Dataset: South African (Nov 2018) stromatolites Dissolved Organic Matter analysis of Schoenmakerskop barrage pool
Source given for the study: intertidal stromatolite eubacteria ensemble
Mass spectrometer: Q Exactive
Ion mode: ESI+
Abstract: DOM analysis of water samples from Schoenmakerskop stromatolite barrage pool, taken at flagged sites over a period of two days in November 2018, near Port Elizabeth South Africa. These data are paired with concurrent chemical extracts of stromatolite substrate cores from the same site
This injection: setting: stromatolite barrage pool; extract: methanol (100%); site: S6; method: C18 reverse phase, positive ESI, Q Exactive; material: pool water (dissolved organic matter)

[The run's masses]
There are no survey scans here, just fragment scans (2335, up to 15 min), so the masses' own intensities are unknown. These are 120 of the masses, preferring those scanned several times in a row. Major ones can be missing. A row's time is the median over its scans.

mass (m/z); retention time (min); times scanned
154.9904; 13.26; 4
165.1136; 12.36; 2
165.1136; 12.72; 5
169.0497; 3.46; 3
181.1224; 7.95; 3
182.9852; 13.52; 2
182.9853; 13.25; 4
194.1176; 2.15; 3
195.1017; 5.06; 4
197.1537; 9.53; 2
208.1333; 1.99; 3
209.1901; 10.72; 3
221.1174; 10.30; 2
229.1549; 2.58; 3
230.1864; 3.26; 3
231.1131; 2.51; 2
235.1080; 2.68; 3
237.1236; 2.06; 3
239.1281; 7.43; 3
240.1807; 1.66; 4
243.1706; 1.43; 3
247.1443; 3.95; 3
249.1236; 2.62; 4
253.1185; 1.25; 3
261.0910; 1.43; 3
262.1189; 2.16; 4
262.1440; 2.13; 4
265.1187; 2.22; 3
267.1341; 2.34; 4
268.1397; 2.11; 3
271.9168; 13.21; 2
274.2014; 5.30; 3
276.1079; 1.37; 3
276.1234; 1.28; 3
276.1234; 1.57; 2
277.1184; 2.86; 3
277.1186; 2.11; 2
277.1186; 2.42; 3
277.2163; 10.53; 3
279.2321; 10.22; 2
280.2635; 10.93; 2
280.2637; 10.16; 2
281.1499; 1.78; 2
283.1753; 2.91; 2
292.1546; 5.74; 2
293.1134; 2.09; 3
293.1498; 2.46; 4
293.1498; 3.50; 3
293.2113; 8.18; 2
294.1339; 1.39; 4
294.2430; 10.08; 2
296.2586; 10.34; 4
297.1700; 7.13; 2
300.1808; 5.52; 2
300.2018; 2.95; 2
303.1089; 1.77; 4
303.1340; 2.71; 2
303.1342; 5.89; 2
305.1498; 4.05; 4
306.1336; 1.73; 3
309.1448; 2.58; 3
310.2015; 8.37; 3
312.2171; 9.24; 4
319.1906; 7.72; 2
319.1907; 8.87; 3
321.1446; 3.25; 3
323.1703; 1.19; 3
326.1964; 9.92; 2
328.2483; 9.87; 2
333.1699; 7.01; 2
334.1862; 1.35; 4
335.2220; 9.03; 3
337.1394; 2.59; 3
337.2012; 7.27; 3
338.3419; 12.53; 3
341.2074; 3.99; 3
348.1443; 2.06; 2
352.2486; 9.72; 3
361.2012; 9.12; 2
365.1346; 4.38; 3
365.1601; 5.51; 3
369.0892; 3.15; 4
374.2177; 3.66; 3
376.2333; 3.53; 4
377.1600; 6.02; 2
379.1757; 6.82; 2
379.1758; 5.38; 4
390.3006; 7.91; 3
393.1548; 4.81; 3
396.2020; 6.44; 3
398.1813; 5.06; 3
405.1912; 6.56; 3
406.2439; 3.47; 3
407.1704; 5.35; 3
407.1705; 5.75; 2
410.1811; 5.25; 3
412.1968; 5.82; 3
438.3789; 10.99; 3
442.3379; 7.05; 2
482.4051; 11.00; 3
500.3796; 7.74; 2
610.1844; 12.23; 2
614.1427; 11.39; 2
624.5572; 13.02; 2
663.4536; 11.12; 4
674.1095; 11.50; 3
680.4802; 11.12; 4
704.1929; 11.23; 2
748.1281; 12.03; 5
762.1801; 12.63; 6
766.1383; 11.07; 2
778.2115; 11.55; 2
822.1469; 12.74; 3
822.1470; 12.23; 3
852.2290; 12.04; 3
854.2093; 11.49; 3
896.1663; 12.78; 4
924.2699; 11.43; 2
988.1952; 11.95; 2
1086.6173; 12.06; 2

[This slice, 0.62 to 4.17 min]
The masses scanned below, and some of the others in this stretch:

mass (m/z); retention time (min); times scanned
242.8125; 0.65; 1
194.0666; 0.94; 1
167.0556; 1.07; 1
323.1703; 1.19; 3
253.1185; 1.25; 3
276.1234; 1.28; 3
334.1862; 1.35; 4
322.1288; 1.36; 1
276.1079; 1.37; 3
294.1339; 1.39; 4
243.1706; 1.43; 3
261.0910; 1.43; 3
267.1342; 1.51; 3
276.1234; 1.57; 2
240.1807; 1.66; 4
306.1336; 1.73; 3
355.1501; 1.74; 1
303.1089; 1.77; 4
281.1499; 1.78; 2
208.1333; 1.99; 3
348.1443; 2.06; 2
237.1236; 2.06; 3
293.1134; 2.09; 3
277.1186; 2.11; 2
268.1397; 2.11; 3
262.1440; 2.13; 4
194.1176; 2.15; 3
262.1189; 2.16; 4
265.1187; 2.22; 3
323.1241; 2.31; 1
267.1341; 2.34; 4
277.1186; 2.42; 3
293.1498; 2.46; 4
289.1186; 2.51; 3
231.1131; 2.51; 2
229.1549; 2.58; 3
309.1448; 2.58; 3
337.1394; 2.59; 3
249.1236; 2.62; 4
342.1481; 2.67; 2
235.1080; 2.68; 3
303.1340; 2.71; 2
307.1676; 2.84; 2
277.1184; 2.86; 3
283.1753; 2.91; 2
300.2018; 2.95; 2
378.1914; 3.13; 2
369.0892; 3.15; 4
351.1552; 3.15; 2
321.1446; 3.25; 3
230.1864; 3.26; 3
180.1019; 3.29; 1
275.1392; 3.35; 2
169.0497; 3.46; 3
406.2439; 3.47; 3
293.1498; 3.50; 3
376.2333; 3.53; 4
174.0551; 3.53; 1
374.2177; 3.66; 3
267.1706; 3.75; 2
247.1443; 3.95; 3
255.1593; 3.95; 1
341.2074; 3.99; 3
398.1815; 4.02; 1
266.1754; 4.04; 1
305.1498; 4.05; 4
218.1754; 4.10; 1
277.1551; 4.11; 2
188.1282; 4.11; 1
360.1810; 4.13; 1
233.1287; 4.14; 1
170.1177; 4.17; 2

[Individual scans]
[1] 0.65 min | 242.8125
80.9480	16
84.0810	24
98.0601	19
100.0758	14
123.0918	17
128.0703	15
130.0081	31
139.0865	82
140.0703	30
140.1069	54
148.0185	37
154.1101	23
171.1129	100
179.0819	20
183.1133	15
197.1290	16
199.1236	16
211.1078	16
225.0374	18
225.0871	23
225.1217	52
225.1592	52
Not annotated.

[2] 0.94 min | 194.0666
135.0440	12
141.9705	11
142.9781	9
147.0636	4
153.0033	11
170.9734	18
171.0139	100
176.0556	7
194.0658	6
Best ion formula, uncertain: C7H8N5O2+. May be an in-source fragment. Some main peaks are unassigned, so the spectrum may be mixed.

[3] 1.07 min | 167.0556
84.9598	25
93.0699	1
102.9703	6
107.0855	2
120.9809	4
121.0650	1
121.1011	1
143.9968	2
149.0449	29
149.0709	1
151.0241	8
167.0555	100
Neutral losses: H2O to 149.0449.

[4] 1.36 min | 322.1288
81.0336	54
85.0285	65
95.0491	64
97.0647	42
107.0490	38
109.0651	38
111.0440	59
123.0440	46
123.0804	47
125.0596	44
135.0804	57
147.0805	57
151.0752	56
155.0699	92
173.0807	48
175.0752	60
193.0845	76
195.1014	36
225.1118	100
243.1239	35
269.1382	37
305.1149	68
Low-mass fragments fit 155.0699 C8H11O3+, 135.0804 C9H11O+, 125.0596 C7H9O2+, 123.0440 C7H7O2+, 111.0440 C6H7O2+, 109.0651 C7H9O+, 107.0490 C7H7O+, 97.0647 C6H9O+, 95.0491 C6H7O+, 85.0285 C4H5O2+, 81.0336 C5H5O+.

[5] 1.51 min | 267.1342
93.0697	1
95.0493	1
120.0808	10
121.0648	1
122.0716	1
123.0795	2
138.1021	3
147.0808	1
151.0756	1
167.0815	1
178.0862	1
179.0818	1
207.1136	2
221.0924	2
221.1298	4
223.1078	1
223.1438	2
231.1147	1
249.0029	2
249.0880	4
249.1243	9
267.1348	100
Likely formula C13H18N2O4 ([M+H]+, ion C13H19N2O4+).
Peak assignments: 267.1348 precursor; 249.1243 C13H17N2O3+; 223.1438 C12H19N2O2+; 223.1078 C11H15N2O3+; 221.0924 C11H13N2O3+; 207.1136 C11H15N2O2+; 179.0818 C9H11N2O2+; 178.0862 C10H12NO2+; 167.0815 C8H11N2O2+; 151.0756 C9H11O2+; 147.0808 C10H11O+; 122.0716 C8H10O+•; 121.0648 C8H9O+; 120.0808 C8H10N+; 95.0493 C6H7O+; 93.0697 C7H9+

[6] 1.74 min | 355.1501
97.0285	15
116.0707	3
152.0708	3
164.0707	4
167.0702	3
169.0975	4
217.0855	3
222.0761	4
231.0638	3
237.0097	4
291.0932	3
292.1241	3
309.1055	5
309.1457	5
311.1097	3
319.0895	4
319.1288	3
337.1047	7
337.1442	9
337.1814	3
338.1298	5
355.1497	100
Neutral losses: 2 H2O to 319.1288, C8H13NO5 to 152.0708. Low-mass fragments fit 169.0975 C8H13N2O2+, 152.0708 C8H10NO2+, 116.0707 C5H10NO2+, 97.0285 C5H5O2+.

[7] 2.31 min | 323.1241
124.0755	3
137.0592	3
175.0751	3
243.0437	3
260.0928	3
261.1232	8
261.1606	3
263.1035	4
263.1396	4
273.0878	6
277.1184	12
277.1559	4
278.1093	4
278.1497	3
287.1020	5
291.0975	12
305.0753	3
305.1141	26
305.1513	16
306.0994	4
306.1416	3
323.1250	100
Likely formula C15H18N2O6 ([M+H]+, ion C15H19N2O6+).
Peak assignments: 323.1250 precursor; 305.1141 C15H17N2O5+; 291.0975 C14H15N2O5+; 287.1020 C15H15N2O4+; 277.1184 C14H17N2O4+; 273.0878 C14H13N2O4+; 263.1035 C13H15N2O4+; 261.1232 C14H17N2O3+; 175.0751 C11H11O2+; 137.0592 C8H9O2+; 124.0755 C7H10NO+

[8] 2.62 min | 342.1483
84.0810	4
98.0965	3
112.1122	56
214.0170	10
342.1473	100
[M+H]+ of C15H23N3O4S: Sulpiride, CCN1CCCC1CNC(=O)c1cc(S(N)(=O)=O)ccc1OC. Class: Benzene and substituted derivatives.
Ranked candidates for C15H23N3O4S [M+H]+: 0.93 Sulpiride, CCN1CCCC1CNC(=O)c1cc(S(N)(=O)=O)ccc1OC; 0.07 other
Peak assignments: 342.1473 precursor; 214.0170 C8H8NO4S+ from *C(=O)c1cc(S(N)(=O)=O)ccc1OC; 112.1122 C7H14N+ from *CC1CCCN1CC; 98.0965 C6H12N+ from *C1CCCN1CC; 84.0810 C5H10N+

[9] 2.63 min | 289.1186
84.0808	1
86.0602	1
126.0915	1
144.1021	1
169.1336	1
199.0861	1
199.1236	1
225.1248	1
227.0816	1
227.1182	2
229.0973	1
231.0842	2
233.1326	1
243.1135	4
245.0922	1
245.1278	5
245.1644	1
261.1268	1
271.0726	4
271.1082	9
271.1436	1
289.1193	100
Composition C15H17N2O4+; not identified further.
Peak assignments: 289.1193 precursor; 271.1082 C15H15N2O3+; 245.1278 C14H17N2O2+; 245.0922 C13H13N2O3+; 243.1135 C14H15N2O2+; 229.0973 C13H13N2O2+; 227.1182 C14H15N2O+; 227.0816 C13H11N2O2+; 199.1236 C13H15N2+; 199.0861 C12H11N2O+; 126.0915 C7H12NO+; 86.0602 C4H8NO+; 84.0808 C5H10N+

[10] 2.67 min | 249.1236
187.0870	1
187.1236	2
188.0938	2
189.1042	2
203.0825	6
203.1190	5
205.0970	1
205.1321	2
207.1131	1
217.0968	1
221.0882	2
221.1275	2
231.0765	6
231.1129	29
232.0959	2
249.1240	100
Composition C13H17N2O3+; not identified further.
Peak assignments: 249.1240 precursor; 232.0959 C13H14NO3+; 231.1129 C13H15N2O2+; 221.1275 C12H17N2O2+; 217.0968 C12H13N2O2+; 207.1131 C11H15N2O2+; 205.0970 C11H13N2O2+; 187.1236 C12H15N2+; 187.0870 C11H11N2O+

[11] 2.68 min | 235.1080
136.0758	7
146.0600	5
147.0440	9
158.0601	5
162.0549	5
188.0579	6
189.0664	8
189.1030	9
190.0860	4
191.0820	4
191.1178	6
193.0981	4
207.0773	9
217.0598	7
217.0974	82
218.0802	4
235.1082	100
Likely formula C12H14N2O3 ([M+H]+, ion C12H15N2O3+).
Peak assignments: 235.1082 precursor; 218.0802 C12H12NO3+; 217.0974 C12H13N2O2+; 207.0773 C10H11N2O3+; 193.0981 C10H13N2O2+; 191.1178 C11H15N2O+; 191.0820 C10H11N2O2+; 190.0860 C11H12NO2+; 189.1030 C11H13N2O+; 189.0664 C10H9N2O2+; 162.0549 C9H8NO2+; 158.0601 C10H8NO+; 147.0440 C9H7O2+; 146.0600 C9H8NO+; 136.0758 C8H10NO+

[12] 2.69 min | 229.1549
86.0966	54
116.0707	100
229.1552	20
Likely formula C11H20N2O3 ([M+H]+, ion C11H21N2O3+). Class: Carboxylic acids and derivatives.
Ranked candidates for C11H20N2O3 [M+H]+: 0.13 Leucylproline, CC(C)CC(N)C(=O)N1CCCC1C(=O)O; 0.11 H-Ile-Pro-OH, CCC(C)C(N)C(=O)N1CCCC1C(=O)O; 0.76 other
Peak assignments: 229.1552 precursor; 116.0707 C5H10NO2+; 86.0966 C5H12N+

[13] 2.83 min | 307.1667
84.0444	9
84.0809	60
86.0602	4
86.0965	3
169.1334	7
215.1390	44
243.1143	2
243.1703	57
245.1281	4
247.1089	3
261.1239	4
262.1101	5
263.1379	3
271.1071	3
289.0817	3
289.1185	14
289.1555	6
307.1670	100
Low-mass fragments fit 169.1334 C9H17N2O+, 86.0965 C5H12N+, 86.0602 C4H8NO+, 84.0809 C5H10N+, 84.0444 C4H6NO+. Possible markers: 84.0809 (lysine or pipecolate immonium), 84.0444 (glutamate or glutamine fragment).

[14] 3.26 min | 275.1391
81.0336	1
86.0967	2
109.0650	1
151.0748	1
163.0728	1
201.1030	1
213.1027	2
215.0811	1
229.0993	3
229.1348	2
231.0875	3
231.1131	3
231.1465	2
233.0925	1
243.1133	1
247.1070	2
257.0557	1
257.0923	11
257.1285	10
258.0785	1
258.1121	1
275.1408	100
Neutral losses: NH3 to 258.1121, H2O to 257.1285, C2H4 to 247.1070, CH4O to 243.1133. Low-mass fragments fit 109.0650 C7H9O+, 86.0967 C5H12N+, 81.0336 C5H5O+.

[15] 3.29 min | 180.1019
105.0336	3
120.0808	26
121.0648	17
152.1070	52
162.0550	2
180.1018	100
[M+H]+ of C10H13NO2; best candidate, uncertain: fusaric acid, CCCCc1ccc(C(=O)O)nc1. Class: Pyridines and derivatives.
Ranked candidates for C10H13NO2 [M+H]+: 0.62 fusaric acid, CCCCc1ccc(C(=O)O)nc1; 0.38 other
Peak assignments: 180.1018 precursor; 152.1070 C9H14NO+; 121.0648 C8H9O+; 120.0808 C8H10N+; 105.0336 C7H5O+

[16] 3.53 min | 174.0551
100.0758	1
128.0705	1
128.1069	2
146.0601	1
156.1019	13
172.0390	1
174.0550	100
Composition C10H8NO2+; not identified further. This scan alone may not settle the call.

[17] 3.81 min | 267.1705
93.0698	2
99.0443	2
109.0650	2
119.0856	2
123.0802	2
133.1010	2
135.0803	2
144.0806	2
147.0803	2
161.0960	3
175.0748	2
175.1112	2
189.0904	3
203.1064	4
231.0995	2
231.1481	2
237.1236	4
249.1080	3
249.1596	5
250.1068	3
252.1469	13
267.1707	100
Best ion formula, uncertain: C14H23N2O3+. This spectrum alone may not be enough to confirm it.
Peak assignments: 267.1707 precursor; 252.1469 C13H20N2O3+•; 249.1596 C14H21N2O2+; 237.1236 C12H17N2O3+; 231.1481 C14H19N2O+; 203.1064 C13H15O2+; 189.0904 C12H13O2+; 175.1112 C12H15O+; 175.0748 C11H11O2+; 161.0960 C11H13O+; 147.0803 C10H11O+; 144.0806 C10H10N+; 135.0803 C9H11O+; 119.0856 C9H11+; 109.0650 C7H9O+; 99.0443 C5H7O2+; 93.0698 C7H9+

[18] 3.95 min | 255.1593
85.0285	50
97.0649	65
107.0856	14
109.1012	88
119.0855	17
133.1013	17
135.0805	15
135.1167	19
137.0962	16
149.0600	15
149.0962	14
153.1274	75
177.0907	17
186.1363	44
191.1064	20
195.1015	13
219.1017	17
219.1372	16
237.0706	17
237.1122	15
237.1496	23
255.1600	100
Likely formula C14H22O4 ([M+H]+, ion C14H23O4+).
Peak assignments: 255.1600 precursor; 219.1372 C14H19O2+; 195.1015 C11H15O3+; 191.1064 C12H15O2+; 177.0907 C11H13O2+; 153.1274 C10H17O+; 149.0962 C10H13O+; 137.0962 C9H13O+; 135.1167 C10H15+; 135.0805 C9H11O+; 119.0855 C9H11+; 109.1012 C8H13+; 107.0856 C8H11+; 97.0649 C6H9O+; 85.0285 C4H5O2+

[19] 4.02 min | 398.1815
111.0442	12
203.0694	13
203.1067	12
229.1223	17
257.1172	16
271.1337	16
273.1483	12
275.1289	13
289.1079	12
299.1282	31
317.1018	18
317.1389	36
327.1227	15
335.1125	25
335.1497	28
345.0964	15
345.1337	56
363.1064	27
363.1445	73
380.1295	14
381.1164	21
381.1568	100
Likely formula C19H24O8 ([M+NH4]+, ion C19H28NO8+).
Peak assignments: 363.1445 C19H23O7+; 345.1337 C19H21O6+; 335.1497 C18H23O6+; 335.1125 C17H19O7+; 327.1227 C19H19O5+; 317.1389 C18H21O5+; 317.1018 C17H17O6+; 299.1282 C18H19O4+; 289.1079 C16H17O5+; 273.1483 C17H21O3+; 271.1337 C17H19O3+; 257.1172 C16H17O3+; 229.1223 C15H17O2+; 203.1067 C13H15O2+; 203.0694 C12H11O3+; 111.0442 C6H7O2+

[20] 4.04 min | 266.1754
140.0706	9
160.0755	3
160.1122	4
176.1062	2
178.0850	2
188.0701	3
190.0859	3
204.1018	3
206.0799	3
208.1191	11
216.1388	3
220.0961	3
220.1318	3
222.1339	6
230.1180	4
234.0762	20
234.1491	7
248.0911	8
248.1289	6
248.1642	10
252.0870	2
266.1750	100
Likely formula C15H23NO3 ([M+H]+, ion C15H24NO3+).

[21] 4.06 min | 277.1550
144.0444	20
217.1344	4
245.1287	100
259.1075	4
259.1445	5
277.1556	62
Best ion formula, uncertain: C15H21N2O3+.
Ranked candidates for C15H20N2O3 [M+H]+: 0.13 COC12ONC(c3ccccc3O)C1N1CCC2CC1; 0.87 other
Peak assignments: 277.1556 precursor; 259.1445 C15H19N2O2+; 245.1287 C14H17N2O2+; 217.1344 C13H17N2O+; 144.0444 C9H6NO+

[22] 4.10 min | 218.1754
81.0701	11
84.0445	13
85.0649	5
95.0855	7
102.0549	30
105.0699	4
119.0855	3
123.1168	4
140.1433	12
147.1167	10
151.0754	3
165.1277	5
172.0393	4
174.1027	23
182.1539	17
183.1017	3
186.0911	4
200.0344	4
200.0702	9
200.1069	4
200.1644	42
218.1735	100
Likely formula C11H23NO3 ([M+H]+, ion C11H24NO3+).
Peak assignments: 218.1735 precursor; 200.1644 C11H22NO2+; 182.1539 C11H20NO+; 165.1277 C11H17O+; 147.1167 C11H15+; 140.1433 C9H18N+; 123.1168 C9H15+; 119.0855 C9H11+; 105.0699 C8H9+; 102.0549 C4H8NO2+; 95.0855 C7H11+; 85.0649 C5H9O+; 84.0445 C4H6NO+; 81.0701 C6H9+

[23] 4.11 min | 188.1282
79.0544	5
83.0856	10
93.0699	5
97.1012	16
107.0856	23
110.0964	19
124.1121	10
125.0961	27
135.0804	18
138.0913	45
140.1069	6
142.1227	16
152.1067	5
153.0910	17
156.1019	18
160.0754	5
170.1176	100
Likely formula C9H17NO3 ([M+H]+, ion C9H18NO3+).
Ranked candidates for C9H17NO3 [M+H]+: 0.52 9-amino-9-oxononanoic acid, NC(=O)CCCCCCCC(=O)O; 0.07 8-amino-7-oxononanoic acid, CC(N)C(=O)CCCCCC(=O)O; 0.05 8-amino-2-methyl-8-oxooctanoic acid, CC(CCCCCC(N)=O)C(=O)O; 0.36 other
Peak assignments: 170.1176 C9H16NO2+; 156.1019 C8H14NO2+; 153.0910 C9H13O2+; 152.1067 C9H14NO+; 142.1227 C8H16NO+; 140.1069 C8H14NO+; 138.0913 C8H12NO+; 135.0804 C9H11O+; 125.0961 C8H13O+; 124.1121 C8H14N+; 110.0964 C7H12N+; 107.0856 C8H11+; 97.1012 C7H13+; 93.0699 C7H9+; 83.0856 C6H11+; 79.0544 C6H7+

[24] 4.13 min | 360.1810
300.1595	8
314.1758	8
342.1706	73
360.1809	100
Composition C20H26NO5+; not identified further.
Peak assignments: 360.1809 precursor; 342.1706 C20H24NO4+; 314.1758 C19H24NO3+; 300.1595 C18H22NO3+

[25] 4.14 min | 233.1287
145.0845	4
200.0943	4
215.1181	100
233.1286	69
Likely formula C13H16N2O2 ([M+H]+, ion C13H17N2O2+).
Peak assignments: 233.1286 precursor; 215.1181 C13H15N2O+

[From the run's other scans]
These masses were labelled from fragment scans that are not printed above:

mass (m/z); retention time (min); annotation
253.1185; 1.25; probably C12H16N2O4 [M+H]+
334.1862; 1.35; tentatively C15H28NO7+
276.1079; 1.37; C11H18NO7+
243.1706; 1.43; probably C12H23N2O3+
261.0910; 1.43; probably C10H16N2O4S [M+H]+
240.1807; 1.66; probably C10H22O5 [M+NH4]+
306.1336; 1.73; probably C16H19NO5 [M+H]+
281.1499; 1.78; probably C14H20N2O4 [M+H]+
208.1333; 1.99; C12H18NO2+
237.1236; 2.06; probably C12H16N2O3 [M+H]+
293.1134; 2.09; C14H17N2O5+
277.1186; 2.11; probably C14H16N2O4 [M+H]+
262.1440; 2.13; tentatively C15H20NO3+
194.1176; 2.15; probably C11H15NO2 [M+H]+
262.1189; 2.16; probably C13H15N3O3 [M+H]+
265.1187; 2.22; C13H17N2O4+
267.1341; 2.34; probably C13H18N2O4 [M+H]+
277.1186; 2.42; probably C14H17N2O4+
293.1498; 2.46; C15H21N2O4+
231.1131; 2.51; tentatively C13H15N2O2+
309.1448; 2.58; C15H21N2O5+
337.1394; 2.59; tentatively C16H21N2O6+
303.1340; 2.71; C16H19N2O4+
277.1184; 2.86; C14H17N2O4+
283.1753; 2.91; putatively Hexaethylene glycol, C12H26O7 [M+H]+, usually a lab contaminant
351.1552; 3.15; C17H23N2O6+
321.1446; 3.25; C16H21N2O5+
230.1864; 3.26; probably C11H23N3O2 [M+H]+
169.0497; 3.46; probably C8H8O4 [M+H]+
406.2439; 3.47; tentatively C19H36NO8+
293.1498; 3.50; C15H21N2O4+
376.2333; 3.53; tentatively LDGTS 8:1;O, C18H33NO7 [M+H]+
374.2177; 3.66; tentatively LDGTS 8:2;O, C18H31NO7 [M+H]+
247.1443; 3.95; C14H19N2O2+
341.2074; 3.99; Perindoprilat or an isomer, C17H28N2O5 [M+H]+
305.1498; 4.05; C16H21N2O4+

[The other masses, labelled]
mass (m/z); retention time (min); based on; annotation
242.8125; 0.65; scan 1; unknown
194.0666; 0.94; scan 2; tentatively C7H8N5O2+ (the spectrum may be mixed)
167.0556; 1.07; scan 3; unknown
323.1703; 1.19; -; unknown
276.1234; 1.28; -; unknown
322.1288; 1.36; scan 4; unknown
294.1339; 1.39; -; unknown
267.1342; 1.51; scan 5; probably C13H18N2O4 [M+H]+
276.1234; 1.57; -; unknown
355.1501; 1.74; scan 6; unknown
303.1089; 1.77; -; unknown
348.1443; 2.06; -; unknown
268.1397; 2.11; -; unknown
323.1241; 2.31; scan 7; probably C15H18N2O6 [M+H]+
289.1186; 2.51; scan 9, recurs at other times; C15H17N2O4+ (perhaps background, or a peak's tail)
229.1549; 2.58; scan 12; probably C11H20N2O3 [M+H]+
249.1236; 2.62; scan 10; C13H17N2O3+
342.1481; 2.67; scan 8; Sulpiride, C15H23N3O4S [M+H]+
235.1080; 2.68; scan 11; probably C12H14N2O3 [M+H]+
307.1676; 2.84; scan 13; unknown
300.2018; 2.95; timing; probably [M+NH4]+ of the molecule that gives 283.1753 (putatively Hexaethylene glycol), usually a lab contaminant
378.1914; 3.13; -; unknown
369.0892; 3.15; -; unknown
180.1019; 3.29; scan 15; tentatively fusaric acid, C10H13NO2 [M+H]+
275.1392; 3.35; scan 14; unknown
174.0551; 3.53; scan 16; probably C10H8NO2+
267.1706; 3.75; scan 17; tentatively C14H23N2O3+
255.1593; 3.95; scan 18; probably C14H22O4 [M+H]+
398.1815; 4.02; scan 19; probably C19H24O8 [M+NH4]+
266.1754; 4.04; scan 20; probably C15H23NO3 [M+H]+
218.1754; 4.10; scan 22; probably C11H23NO3 [M+H]+
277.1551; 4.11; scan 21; tentatively C15H21N2O3+
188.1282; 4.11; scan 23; probably C9H17NO3 [M+H]+
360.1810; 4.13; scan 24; C20H26NO5+
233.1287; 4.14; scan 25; probably C13H16N2O2 [M+H]+
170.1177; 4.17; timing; probably [M+H-H2O]+ of the molecule that gives 188.1282 (C9H17NO3)

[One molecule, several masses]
- At 2.91 min, 2 masses probably come from one molecule, putatively Hexaethylene glycol (C12H26O7), usually a lab contaminant: 283.1753 [M+H]+ and 300.2018 [M+NH4]+.
- At 4.11 min, 2 masses probably come from one molecule, C9H17NO3: 188.1282 [M+H]+ and 170.1177 [M+H-H2O]+.